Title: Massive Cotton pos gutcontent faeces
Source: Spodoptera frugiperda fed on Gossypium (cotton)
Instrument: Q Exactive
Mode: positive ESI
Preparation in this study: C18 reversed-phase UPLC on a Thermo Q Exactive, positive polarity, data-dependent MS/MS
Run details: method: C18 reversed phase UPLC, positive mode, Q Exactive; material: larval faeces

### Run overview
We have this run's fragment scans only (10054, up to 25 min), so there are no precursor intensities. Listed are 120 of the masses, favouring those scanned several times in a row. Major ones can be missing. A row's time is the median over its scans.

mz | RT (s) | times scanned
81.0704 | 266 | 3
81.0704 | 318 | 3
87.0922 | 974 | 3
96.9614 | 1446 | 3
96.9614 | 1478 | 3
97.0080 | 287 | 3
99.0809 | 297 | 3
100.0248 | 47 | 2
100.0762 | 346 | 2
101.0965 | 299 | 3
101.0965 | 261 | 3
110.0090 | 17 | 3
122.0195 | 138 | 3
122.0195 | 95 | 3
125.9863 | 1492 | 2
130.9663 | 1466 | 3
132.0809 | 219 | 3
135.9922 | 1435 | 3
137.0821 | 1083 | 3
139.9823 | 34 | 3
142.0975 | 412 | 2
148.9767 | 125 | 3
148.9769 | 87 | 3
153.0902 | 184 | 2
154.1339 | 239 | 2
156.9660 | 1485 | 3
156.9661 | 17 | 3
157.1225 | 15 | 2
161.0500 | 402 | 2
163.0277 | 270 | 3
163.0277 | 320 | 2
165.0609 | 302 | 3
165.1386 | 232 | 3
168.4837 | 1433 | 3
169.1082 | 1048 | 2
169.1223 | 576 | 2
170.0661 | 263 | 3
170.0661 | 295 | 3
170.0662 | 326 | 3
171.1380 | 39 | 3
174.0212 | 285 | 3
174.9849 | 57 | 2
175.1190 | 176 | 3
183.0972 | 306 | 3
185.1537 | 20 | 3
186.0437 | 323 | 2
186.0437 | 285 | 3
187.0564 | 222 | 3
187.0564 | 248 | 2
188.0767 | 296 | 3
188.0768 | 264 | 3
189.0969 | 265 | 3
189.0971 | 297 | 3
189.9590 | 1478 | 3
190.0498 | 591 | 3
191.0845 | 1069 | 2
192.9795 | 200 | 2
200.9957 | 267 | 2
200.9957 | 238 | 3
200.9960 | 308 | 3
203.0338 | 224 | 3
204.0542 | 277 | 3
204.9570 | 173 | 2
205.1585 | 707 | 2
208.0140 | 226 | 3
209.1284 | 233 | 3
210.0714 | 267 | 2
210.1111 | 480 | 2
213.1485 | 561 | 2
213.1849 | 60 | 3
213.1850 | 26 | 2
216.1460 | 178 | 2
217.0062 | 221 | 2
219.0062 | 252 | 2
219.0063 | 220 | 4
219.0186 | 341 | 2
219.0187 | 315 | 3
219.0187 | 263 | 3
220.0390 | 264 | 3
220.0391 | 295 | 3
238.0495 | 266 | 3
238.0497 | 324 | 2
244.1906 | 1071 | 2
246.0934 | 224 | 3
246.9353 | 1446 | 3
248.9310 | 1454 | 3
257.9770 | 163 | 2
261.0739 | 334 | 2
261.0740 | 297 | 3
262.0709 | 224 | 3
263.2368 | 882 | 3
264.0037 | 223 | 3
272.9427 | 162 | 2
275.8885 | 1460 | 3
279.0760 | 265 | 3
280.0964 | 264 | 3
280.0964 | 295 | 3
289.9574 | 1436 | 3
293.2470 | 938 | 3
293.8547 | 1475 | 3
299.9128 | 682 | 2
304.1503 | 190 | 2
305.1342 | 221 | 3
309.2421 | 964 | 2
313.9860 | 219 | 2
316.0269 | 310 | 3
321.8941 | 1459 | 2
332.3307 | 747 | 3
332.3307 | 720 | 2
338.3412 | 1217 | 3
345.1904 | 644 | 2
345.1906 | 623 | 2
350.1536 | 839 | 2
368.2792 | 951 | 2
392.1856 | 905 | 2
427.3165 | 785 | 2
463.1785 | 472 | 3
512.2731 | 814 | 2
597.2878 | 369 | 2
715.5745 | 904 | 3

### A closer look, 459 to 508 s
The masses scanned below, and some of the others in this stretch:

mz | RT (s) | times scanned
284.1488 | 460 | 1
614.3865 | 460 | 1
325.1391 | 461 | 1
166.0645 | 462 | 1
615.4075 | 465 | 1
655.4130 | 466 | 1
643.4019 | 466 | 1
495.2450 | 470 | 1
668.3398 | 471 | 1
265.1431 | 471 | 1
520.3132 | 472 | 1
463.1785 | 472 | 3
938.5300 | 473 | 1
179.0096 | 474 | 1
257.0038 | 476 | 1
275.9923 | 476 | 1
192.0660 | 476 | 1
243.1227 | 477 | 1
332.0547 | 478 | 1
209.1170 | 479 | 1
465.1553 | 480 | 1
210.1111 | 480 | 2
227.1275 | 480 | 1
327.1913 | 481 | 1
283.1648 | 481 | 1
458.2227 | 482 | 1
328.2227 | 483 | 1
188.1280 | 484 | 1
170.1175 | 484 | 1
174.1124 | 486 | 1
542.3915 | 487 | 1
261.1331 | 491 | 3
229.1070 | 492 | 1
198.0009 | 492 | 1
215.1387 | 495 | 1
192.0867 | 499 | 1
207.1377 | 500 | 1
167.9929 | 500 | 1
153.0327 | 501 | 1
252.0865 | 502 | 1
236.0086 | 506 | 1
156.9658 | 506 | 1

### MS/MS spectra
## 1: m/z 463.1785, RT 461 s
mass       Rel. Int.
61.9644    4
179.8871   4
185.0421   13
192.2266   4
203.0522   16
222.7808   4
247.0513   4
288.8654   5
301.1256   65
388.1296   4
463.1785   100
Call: Best ion formula, uncertain: C18H32NaO12+. This ion alone may not settle the call.
Peaks:
- m/z 463.1785 C18H32NaO12+ (precursor)
- m/z 301.1256 C12H22NaO7+
- m/z 185.0421 C6H10NaO5+

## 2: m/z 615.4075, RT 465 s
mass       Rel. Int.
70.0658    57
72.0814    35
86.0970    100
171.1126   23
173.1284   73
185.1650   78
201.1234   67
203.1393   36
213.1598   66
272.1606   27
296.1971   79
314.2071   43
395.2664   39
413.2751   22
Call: Best ion formula, uncertain: C29H55N6O8+.
Peaks:
- m/z 314.2071 C13H26N6O3+•
- m/z 296.1971 C15H26N3O3+
- m/z 272.1606 C12H22N3O4+
- m/z 213.1598 C11H21N2O2+
- m/z 203.1393 C9H19N2O3+
- m/z 201.1234 C9H17N2O3+
- m/z 185.1650 C10H21N2O+
- m/z 173.1284 C8H17N2O2+
- m/z 171.1126 C8H15N2O2+
- m/z 86.0970 C5H12N+
- m/z 72.0814 C4H10N+
- m/z 70.0658 C4H8N+

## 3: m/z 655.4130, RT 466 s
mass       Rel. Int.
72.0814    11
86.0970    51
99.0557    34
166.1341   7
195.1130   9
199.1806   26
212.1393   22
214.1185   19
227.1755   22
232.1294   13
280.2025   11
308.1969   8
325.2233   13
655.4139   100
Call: Low-mass fragments fit 166.1341 C9H16N3+, 99.0557 C4H7N2O+, 86.0970 C5H12N+, 72.0814 C4H10N+. Commonly read as 86.0970 (leucine or isoleucine immonium), though other structures fit.

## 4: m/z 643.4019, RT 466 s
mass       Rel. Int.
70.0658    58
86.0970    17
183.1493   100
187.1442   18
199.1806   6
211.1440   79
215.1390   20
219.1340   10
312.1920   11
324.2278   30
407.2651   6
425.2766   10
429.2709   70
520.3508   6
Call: C30H55N6O9+; most likely C30H54N6O9 as [M+H]+. No structure assigned.
Peaks:
- m/z 429.2709 C20H37N4O6+
- m/z 324.2278 C15H28N6O2+•
- m/z 312.1920 C15H26N3O4+
- m/z 219.1340 C9H19N2O4+
- m/z 215.1390 C10H19N2O3+
- m/z 211.1440 C11H19N2O2+
- m/z 199.1806 C11H23N2O+
- m/z 187.1442 C9H19N2O2+
- m/z 183.1493 C10H19N2O+
- m/z 86.0970 C5H12N+
- m/z 70.0658 C4H8N+
Ranked candidates for C30H54N6O9 [M+H]+:
- CC(C)CC(NC(=O)C(CC(C)C)NC(=O)C(CC(C)C)NC(=O)C1CCCN1C(=O)C(N)C(C)O)C(=O)NC(CO)C(=O)O (8%)
- CCC(C)C(NC(=O)C(CC(C)C)NC(=O)C1CCCN1C(=O)C(N)C(C)O)C(=O)NC(CC(C)C)C(=O)NC(CO)C(=O)O (in silico) (8%)
- CC(C)CC(NC(=O)C(NC(=O)C(NC(=O)C(CC(C)C)NC(=O)C1CCCN1C(=O)C(N)C(C)O)C(C)C)C(C)O)C(=O)O (6%)
- CCC(C)C(NC(=O)C(CC(C)C)NC(=O)C1CCCN1C(=O)C(NC(=O)C(N)C(C)O)C(C)C)C(=O)NC(C(=O)O)C(C)O (in silico) (4%)
- not listed (74%)

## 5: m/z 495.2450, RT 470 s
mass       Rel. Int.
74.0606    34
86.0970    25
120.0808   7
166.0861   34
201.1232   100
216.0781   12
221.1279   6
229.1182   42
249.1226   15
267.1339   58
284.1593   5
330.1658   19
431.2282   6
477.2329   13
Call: C23H35N4O8+; most likely C23H34N4O8 as [M+H]+. No structure assigned.
Peaks:
- m/z 330.1658 C14H24N3O6+
- m/z 267.1339 C13H19N2O4+
- m/z 229.1182 C10H17N2O4+
- m/z 216.0781 C11H10N3O2+
- m/z 201.1232 C9H17N2O3+
- m/z 166.0861 C9H12NO2+
- m/z 120.0808 C8H10N+
- m/z 86.0970 C5H12N+
- m/z 74.0606 C3H8NO+

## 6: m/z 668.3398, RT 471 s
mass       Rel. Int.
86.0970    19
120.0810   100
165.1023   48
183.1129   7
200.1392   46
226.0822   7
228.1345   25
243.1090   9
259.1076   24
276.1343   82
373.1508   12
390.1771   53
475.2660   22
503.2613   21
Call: C33H46N7O8+; most likely C33H45N7O8 as [M+H]+. No structure assigned.
Peaks:
- m/z 503.2613 C24H35N6O6+
- m/z 475.2660 C20H37N5O8+•
- m/z 390.1771 C18H24N5O5+
- m/z 276.1343 C14H18N3O3+
- m/z 259.1076 C14H15N2O3+
- m/z 228.1345 C10H18N3O3+
- m/z 226.0822 C9H12N3O4+
- m/z 200.1392 C9H18N3O2+
- m/z 183.1129 C9H15N2O2+
- m/z 165.1023 C9H13N2O+
- m/z 120.0810 C8H10N+
- m/z 86.0970 C5H12N+
Ranked candidates for C33H45N7O8 [M+H]+:
- CC(NC(=O)C(CCC(N)=O)NC(=O)C(N)Cc1ccccc1)C(=O)NCC(=O)NC(C(=O)NC(Cc1ccccc1)C(=O)O)C(C)C (in silico) (4%)
- CC(C)CC(NC(=O)C(N)CC(N)=O)C(=O)NC(Cc1ccccc1)C(=O)NC(C)C(=O)NCC(=O)NC(Cc1ccccc1)C(=O)O (in silico) (4%)
- CCC(C)C(NC(=O)C(N)CC(N)=O)C(=O)NC(Cc1ccccc1)C(=O)NC(CCC(N)=O)C(=O)NC(Cc1ccccc1)C(=O)O (in silico) (3%)
- not listed (89%)

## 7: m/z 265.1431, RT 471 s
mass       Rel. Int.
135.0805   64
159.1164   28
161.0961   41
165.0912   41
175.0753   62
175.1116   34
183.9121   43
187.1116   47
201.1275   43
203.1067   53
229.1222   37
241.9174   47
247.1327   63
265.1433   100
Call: Composition C15H21O4+; not identified further.
Peaks:
- m/z 265.1433 C15H21O4+ (precursor)
- m/z 247.1327 C15H19O3+
- m/z 229.1222 C15H17O2+
- m/z 203.1067 C13H15O2+
- m/z 201.1275 C14H17O+
- m/z 187.1116 C13H15O+
- m/z 175.1116 C12H15O+
- m/z 175.0753 C11H11O2+
- m/z 165.0912 C10H13O2+
- m/z 161.0961 C11H13O+
- m/z 159.1164 C12H15+
- m/z 135.0805 C9H11O+

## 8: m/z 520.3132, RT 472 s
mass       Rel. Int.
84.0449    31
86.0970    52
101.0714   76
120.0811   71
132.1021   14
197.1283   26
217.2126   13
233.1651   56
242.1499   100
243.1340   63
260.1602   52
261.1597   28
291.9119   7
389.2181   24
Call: C26H42N5O6+; most likely C26H41N5O6 as [M+H]+. No structure assigned.
Peaks:
- m/z 261.1597 C15H21N2O2+
- m/z 243.1340 C11H19N2O4+
- m/z 242.1499 C11H20N3O3+
- m/z 233.1651 C14H21N2O+
- m/z 197.1283 C10H17N2O2+
- m/z 132.1021 C6H14NO2+
- m/z 120.0811 C8H10N+
- m/z 101.0714 C4H9N2O+
- m/z 86.0970 C5H12N+
- m/z 84.0449 C4H6NO+

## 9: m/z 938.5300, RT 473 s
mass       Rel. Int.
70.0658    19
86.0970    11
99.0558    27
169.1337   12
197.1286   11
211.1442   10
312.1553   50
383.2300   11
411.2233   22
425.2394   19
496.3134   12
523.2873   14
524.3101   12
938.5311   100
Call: Low-mass fragments fit 169.1337 C9H17N2O+, 99.0558 C4H7N2O+, 86.0970 C5H12N+, 70.0658 C4H8N+. Commonly read as 86.0970 (leucine or isoleucine immonium), 70.0658 (proline immonium), though other structures fit.

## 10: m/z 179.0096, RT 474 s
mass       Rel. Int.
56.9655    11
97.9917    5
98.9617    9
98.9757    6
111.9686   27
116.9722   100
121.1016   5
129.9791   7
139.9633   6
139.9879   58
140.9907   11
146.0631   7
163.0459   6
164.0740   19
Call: Reads as inorganic or metal-containing ion.

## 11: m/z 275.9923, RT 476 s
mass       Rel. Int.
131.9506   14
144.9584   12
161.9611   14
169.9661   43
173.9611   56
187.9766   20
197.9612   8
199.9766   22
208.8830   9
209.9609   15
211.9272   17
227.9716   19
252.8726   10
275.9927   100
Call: Reads as inorganic or metal-containing ion.

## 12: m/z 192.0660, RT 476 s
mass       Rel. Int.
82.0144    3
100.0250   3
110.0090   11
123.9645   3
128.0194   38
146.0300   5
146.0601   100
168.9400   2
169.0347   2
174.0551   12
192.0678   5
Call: C10H10NO3+; most likely C10H9NO3 as [M+H]+. No structure assigned. Class: Indoles and derivatives.
Peaks:
- m/z 192.0678 C10H10NO3+ (precursor)
- m/z 174.0551 C10H8NO2+
- m/z 146.0601 C9H8NO+
Ranked candidates for C10H9NO3 [M+H]+:
- 5-hydroxyindole-3-acetic acid, O=C(O)Cc1c[nH]c2ccc(O)cc12 (21%)
- (2-oxo-2,3-dihydro-1H-indol-3-yl)acetic acid, O=C(O)CC1C(O)=Nc2ccccc21 (9%)
- not listed (70%)

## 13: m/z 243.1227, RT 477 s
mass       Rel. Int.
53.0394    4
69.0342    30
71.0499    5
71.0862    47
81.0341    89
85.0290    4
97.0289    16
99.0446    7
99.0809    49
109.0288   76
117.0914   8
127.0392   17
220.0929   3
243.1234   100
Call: Composition C12H19O5+; not identified further.
Peaks:
- m/z 243.1234 C12H19O5+ (precursor)
- m/z 127.0392 C6H7O3+
- m/z 117.0914 C6H13O2+
- m/z 109.0288 C6H5O2+
- m/z 99.0809 C6H11O+
- m/z 99.0446 C5H7O2+
- m/z 97.0289 C5H5O2+
- m/z 85.0290 C4H5O2+
- m/z 81.0341 C5H5O+
- m/z 71.0862 C5H11+
- m/z 71.0499 C4H7O+
- m/z 69.0342 C4H5O+
- m/z 53.0394 C4H5+

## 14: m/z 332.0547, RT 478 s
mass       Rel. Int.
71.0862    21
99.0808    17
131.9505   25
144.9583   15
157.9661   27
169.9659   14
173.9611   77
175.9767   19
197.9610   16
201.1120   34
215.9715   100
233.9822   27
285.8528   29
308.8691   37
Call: Reads as inorganic or metal-containing ion.

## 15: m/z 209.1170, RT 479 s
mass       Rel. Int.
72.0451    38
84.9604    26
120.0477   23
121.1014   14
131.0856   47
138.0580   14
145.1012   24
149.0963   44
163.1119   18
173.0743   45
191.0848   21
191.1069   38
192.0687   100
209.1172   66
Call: Composition C12H17O3+; not identified further.

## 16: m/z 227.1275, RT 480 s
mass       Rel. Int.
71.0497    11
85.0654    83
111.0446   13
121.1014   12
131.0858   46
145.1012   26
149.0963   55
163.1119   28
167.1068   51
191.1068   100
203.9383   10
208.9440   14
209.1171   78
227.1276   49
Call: [M+H]+ of C12H18O4. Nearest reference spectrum 12-hydroxyjasmonic acid, O=C(O)CC1CCC(=O)C1CC=CCCO; the fit is partial, so an isomer is as likely. (Lipids and lipid-like molecules > Fatty Acyls).
Peaks:
- m/z 227.1276 C12H19O4+ (precursor)
- m/z 209.1171 C12H17O3+
- m/z 191.1068 C12H15O2+
- m/z 167.1068 C10H15O2+
- m/z 163.1119 C11H15O+
- m/z 149.0963 C10H13O+
- m/z 145.1012 C11H13+
- m/z 131.0858 C10H11+
- m/z 111.0446 C6H7O2+
- m/z 85.0654 C5H9O+
- m/z 71.0497 C4H7O+

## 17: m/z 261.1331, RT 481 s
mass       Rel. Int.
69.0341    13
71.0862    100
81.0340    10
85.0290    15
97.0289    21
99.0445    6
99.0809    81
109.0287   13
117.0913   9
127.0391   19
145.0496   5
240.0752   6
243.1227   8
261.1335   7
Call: Composition C12H21O6+; not identified further.
Peaks:
- m/z 261.1335 C12H21O6+ (precursor)
- m/z 243.1227 C12H19O5+
- m/z 145.0496 C6H9O4+
- m/z 127.0391 C6H7O3+
- m/z 117.0913 C6H13O2+
- m/z 109.0287 C6H5O2+
- m/z 99.0809 C6H11O+
- m/z 99.0445 C5H7O2+
- m/z 97.0289 C5H5O2+
- m/z 85.0290 C4H5O2+
- m/z 81.0340 C5H5O+
- m/z 71.0862 C5H11+
- m/z 69.0341 C4H5O+

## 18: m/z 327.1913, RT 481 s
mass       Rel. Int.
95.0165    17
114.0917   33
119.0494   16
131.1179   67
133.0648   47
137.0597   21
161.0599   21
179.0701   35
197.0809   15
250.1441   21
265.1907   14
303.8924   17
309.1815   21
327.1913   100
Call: Best ion formula, uncertain: C16H27N2O5+.
Peaks:
- m/z 327.1913 C16H27N2O5+ (precursor)
- m/z 309.1815 C16H25N2O4+
- m/z 250.1441 C14H20NO3+
- m/z 197.0809 C10H13O4+
- m/z 179.0701 C10H11O3+
- m/z 161.0599 C10H9O2+
- m/z 137.0597 C8H9O2+
- m/z 133.0648 C9H9O+
- m/z 131.1179 C6H15N2O+
- m/z 119.0494 C8H7O+
- m/z 114.0917 C6H12NO+

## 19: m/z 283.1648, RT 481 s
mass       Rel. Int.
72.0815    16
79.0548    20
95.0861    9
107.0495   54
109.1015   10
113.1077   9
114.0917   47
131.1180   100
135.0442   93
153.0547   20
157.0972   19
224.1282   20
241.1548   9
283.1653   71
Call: Formula candidates: C14H23N2O4+ 0.70. If right, neutral C14H22N2O4, [M+H]+. Assuming C14H23N2O4+: peaks explained: 241.1548 C12H21N2O3+, 224.1282 C12H18NO3+, 157.0972 C7H13N2O2+, 153.0547 C8H9O3+, 135.0442 C8H7O2+, 131.1180 C6H15N2O+, 114.0917 C6H12NO+, 113.1077 C6H13N2+, 109.1015 C8H13+, 107.0495 C7H7O+, 95.0861 C7H11+, 79.0548 C6H7+, 72.0815 C4H10N+.

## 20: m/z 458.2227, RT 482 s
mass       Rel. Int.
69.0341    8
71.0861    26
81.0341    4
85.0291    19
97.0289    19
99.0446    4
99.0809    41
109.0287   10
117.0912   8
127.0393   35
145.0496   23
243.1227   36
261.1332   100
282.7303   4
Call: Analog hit: Glucopyranoside, alpha-D-glucopyranosyl, 3-(2-methylpropanoate) | CC(C)C(=O)OC1C(O)C(CO)OC(OC2OC(CO)C(O)C(O)C2O)C1O | [M+NH4]+ | delta +28.0313 | +C2H4. Ion C18H36NO12+, neutral C18H32O12. The link is tentative.
Peaks:
- m/z 261.1332 C12H21O6+
- m/z 243.1227 C12H19O5+
- m/z 145.0496 C6H9O4+
- m/z 127.0393 C6H7O3+
- m/z 117.0912 C6H13O2+
- m/z 109.0287 C6H5O2+
- m/z 99.0809 C6H11O+
- m/z 99.0446 C5H7O2+
- m/z 97.0289 C5H5O2+
- m/z 85.0291 C4H5O2+
- m/z 81.0341 C5H5O+
- m/z 71.0861 C5H11+
- m/z 69.0341 C4H5O+

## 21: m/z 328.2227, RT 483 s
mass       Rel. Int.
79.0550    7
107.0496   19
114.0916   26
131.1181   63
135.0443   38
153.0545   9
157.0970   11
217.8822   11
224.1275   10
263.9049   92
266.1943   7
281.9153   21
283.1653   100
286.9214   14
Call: Best ion formula, uncertain: C16H30N3O4+.
Peaks:
- m/z 283.1653 C14H23N2O4+
- m/z 157.0970 C7H13N2O2+
- m/z 153.0545 C8H9O3+
- m/z 135.0443 C8H7O2+
- m/z 131.1181 C6H15N2O+
- m/z 114.0916 C6H12NO+
- m/z 107.0496 C7H7O+
- m/z 79.0550 C6H7+

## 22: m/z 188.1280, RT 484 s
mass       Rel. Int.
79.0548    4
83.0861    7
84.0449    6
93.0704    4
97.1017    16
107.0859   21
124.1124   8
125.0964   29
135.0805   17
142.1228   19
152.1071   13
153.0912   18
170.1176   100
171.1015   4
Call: [M+H]+ of C9H17NO3; best candidate, uncertain: 9-amino-9-oxononanoic acid, NC(=O)CCCCCCCC(=O)O. Class: Fatty Acyls.
Peaks:
- m/z 171.1015 C9H15O3+
- m/z 170.1176 C9H16NO2+
- m/z 153.0912 C9H13O2+
- m/z 152.1071 C9H14NO+
- m/z 142.1228 C8H16NO+
- m/z 135.0805 C9H11O+
- m/z 125.0964 C8H13O+
- m/z 124.1124 C8H14N+
- m/z 107.0859 C8H11+
- m/z 97.1017 C7H13+
- m/z 84.0449 C4H6NO+
- m/z 83.0861 C6H11+
Ranked candidates for C9H17NO3 [M+H]+:
- 9-amino-9-oxononanoic acid, NC(=O)CCCCCCCC(=O)O (52%)
- 8-amino-7-oxononanoic acid, CC(N)C(=O)CCCCCC(=O)O (7%)
- 8-amino-2-methyl-8-oxooctanoic acid, CC(CCCCCC(N)=O)C(=O)O (5%)
- not listed (36%)

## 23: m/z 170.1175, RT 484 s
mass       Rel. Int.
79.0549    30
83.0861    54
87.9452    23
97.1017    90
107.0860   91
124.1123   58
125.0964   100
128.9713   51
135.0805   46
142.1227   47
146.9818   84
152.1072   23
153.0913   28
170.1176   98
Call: Appears at about the same time as scan 22, and the two masses fit one molecule, C9H17NO3, as [M+H]+ there and [M+H-H2O]+ here. The ion is then C9H16NO2+.
Peaks:
- m/z 170.1176 C9H16NO2+ (precursor)
- m/z 153.0913 C9H13O2+
- m/z 152.1072 C9H14NO+
- m/z 142.1227 C8H16NO+
- m/z 135.0805 C9H11O+
- m/z 125.0964 C8H13O+
- m/z 124.1123 C8H14N+
- m/z 107.0860 C8H11+
- m/z 97.1017 C7H13+
- m/z 83.0861 C6H11+
- m/z 79.0549 C6H7+

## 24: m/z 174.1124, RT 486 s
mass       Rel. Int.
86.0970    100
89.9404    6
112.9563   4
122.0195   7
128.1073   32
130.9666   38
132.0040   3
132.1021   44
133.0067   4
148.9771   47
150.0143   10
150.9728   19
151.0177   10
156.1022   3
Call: C8H16NO3+; most likely C8H15NO3 as [M+H]+. No structure assigned. Class: Carboxylic acids and derivatives.
Peaks:
- m/z 132.1021 C6H14NO2+
- m/z 128.1073 C7H14NO+
- m/z 86.0970 C5H12N+
Ranked candidates for C8H15NO3 [M+H]+:
- N-acetyl-l-leucine, CC(=O)NC(CC(C)C)C(=O)O (36%)
- N-Acetyl-allo-isoleucine, CCC(C)C(NC(C)=O)C(=O)O (12%)
- N-acetyl-d-norleucine, CCCCC(NC(C)=O)C(=O)O (6%)
- not listed (46%)

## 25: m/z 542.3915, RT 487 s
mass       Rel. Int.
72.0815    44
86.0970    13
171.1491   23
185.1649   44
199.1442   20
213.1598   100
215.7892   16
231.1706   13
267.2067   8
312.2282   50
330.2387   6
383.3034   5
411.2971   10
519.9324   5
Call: C27H52N5O6+; most likely C27H51N5O6 as [M+H]+. No structure assigned.
Peaks:
- m/z 411.2971 C21H39N4O4+
- m/z 383.3034 C20H39N4O3+
- m/z 330.2387 C16H32N3O4+
- m/z 312.2282 C16H30N3O3+
- m/z 267.2067 C15H27N2O2+
- m/z 231.1706 C11H23N2O3+
- m/z 213.1598 C11H21N2O2+
- m/z 199.1442 C10H19N2O2+
- m/z 185.1649 C10H21N2O+
- m/z 171.1491 C9H19N2O+
- m/z 86.0970 C5H12N+
- m/z 72.0815 C4H10N+

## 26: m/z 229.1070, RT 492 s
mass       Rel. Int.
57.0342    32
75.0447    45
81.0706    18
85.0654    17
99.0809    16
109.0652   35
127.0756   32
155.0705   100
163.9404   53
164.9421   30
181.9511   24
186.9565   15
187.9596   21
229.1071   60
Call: Best ion formula, uncertain: C11H17O5+.
Peaks:
- m/z 229.1071 C11H17O5+ (precursor)
- m/z 155.0705 C8H11O3+
- m/z 127.0756 C7H11O2+
- m/z 109.0652 C7H9O+
- m/z 99.0809 C6H11O+
- m/z 85.0654 C5H9O+
- m/z 81.0706 C6H9+
- m/z 75.0447 C3H7O2+
- m/z 57.0342 C3H5O+

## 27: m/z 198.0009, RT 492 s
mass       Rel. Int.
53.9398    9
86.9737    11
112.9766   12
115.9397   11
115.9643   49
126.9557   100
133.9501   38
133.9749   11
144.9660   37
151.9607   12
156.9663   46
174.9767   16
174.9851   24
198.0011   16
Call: Reads as inorganic or metal-containing ion.

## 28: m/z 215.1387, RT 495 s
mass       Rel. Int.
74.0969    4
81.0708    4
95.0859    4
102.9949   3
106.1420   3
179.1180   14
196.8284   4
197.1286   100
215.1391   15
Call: Best structure, with high confidence: Dethiobiotin, CC1NC(=O)NC1CCCCCC(=O)O (C10H18N2O3, [M+H]+). Class: Fatty Acyls.
Peaks:
- m/z 215.1391 C10H19N2O3+ (precursor)
- m/z 197.1286 C10H17N2O2+
- m/z 179.1180 C10H15N2O+
- m/z 95.0859 C7H11+
- m/z 74.0969 C4H12N+
Ranked candidates for C10H18N2O3 [M+H]+:
- Dethiobiotin, CC1NC(=O)NC1CCCCCC(=O)O (92%)
- not listed (8%)

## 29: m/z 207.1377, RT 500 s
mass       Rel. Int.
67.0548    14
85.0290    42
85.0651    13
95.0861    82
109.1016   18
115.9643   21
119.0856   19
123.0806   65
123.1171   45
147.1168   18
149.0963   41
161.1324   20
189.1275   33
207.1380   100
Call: Composition C13H19O2+; not identified further.
Peaks:
- m/z 207.1380 C13H19O2+ (precursor)
- m/z 189.1275 C13H17O+
- m/z 161.1324 C12H17+
- m/z 149.0963 C10H13O+
- m/z 147.1168 C11H15+
- m/z 123.1171 C9H15+
- m/z 123.0806 C8H11O+
- m/z 119.0856 C9H11+
- m/z 109.1016 C8H13+
- m/z 95.0861 C7H11+
- m/z 85.0651 C5H9O+
- m/z 85.0290 C4H5O2+
- m/z 67.0548 C5H7+

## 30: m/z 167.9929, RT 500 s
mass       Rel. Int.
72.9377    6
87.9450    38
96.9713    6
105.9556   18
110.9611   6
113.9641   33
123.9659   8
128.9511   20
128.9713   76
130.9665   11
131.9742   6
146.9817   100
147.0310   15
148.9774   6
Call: Reads as inorganic or metal-containing ion.

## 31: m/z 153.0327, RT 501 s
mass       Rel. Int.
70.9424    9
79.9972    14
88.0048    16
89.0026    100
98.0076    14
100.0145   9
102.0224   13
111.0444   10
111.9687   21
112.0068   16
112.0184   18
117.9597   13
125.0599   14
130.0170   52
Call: No annotation.

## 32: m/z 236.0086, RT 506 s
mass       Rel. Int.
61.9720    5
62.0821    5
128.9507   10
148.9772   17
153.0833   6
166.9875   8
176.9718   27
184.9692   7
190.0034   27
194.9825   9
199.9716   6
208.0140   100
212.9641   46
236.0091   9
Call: Reads as inorganic or metal-containing ion.

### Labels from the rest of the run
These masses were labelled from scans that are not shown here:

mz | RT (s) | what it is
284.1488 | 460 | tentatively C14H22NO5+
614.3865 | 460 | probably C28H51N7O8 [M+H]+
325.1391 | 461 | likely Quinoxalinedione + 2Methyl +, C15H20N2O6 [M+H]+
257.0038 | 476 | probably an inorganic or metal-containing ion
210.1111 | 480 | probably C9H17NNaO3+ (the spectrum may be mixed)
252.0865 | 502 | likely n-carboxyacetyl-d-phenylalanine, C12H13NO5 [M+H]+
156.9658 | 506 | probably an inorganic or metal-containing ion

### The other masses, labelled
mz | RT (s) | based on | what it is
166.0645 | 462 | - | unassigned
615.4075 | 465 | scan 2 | tentatively C29H55N6O8+
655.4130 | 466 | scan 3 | unassigned
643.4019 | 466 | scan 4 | probably C30H54N6O9 [M+H]+
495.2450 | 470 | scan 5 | probably C23H34N4O8 [M+H]+
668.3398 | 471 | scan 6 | probably C33H45N7O8 [M+H]+
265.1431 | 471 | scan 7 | C15H21O4+
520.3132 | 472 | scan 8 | probably C26H41N5O6 [M+H]+
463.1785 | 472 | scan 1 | tentatively C18H32NaO12+
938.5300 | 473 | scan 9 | unassigned
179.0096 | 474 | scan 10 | probably an inorganic or metal-containing ion
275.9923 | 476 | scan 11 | probably an inorganic or metal-containing ion
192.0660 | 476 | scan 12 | probably C10H9NO3 [M+H]+
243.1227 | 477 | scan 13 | C12H19O5+
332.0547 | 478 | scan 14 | probably an inorganic or metal-containing ion
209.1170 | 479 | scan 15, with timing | probably [M+H-H2O]+ of the molecule that gives 227.1275 (tentatively 12-hydroxyjasmonic acid or an isomer)
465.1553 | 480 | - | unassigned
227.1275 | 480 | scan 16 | tentatively 12-hydroxyjasmonic acid or an isomer, C12H18O4 [M+H]+
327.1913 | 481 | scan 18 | tentatively C16H27N2O5+
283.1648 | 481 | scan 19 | unassigned
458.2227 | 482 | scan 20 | probably C18H32O12 [M+NH4]+
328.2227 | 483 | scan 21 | tentatively C16H30N3O4+
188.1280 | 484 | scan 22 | tentatively 9-amino-9-oxononanoic acid, C9H17NO3 [M+H]+
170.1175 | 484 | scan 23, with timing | probably [M+H-H2O]+ of the molecule that gives 188.1280 (tentatively 9-amino-9-oxononanoic acid)
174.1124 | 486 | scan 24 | probably C8H15NO3 [M+H]+
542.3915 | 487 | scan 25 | probably C27H51N5O6 [M+H]+
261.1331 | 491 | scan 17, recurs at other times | C12H21O6+ (perhaps background, or a peak's tail)
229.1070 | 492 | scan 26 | tentatively C11H17O5+
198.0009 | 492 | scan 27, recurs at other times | probably an inorganic or metal-containing ion (perhaps background, or a peak's tail)
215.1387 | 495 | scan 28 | Dethiobiotin, C10H18N2O3 [M+H]+
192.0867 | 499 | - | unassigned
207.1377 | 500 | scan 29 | C13H19O2+
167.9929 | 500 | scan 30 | probably an inorganic or metal-containing ion
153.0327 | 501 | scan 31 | unassigned
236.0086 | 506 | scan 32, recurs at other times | probably an inorganic or metal-containing ion (perhaps background, or a peak's tail)

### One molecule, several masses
- At 480 s, 2 masses probably come from one molecule, tentatively 12-hydroxyjasmonic acid or an isomer (C12H18O4): 227.1275 [M+H]+ and 209.1170 [M+H-H2O]+.
- At 484 s, 2 masses probably come from one molecule, tentatively 9-amino-9-oxononanoic acid (C9H17NO3): 188.1280 [M+H]+ and 170.1175 [M+H-H2O]+.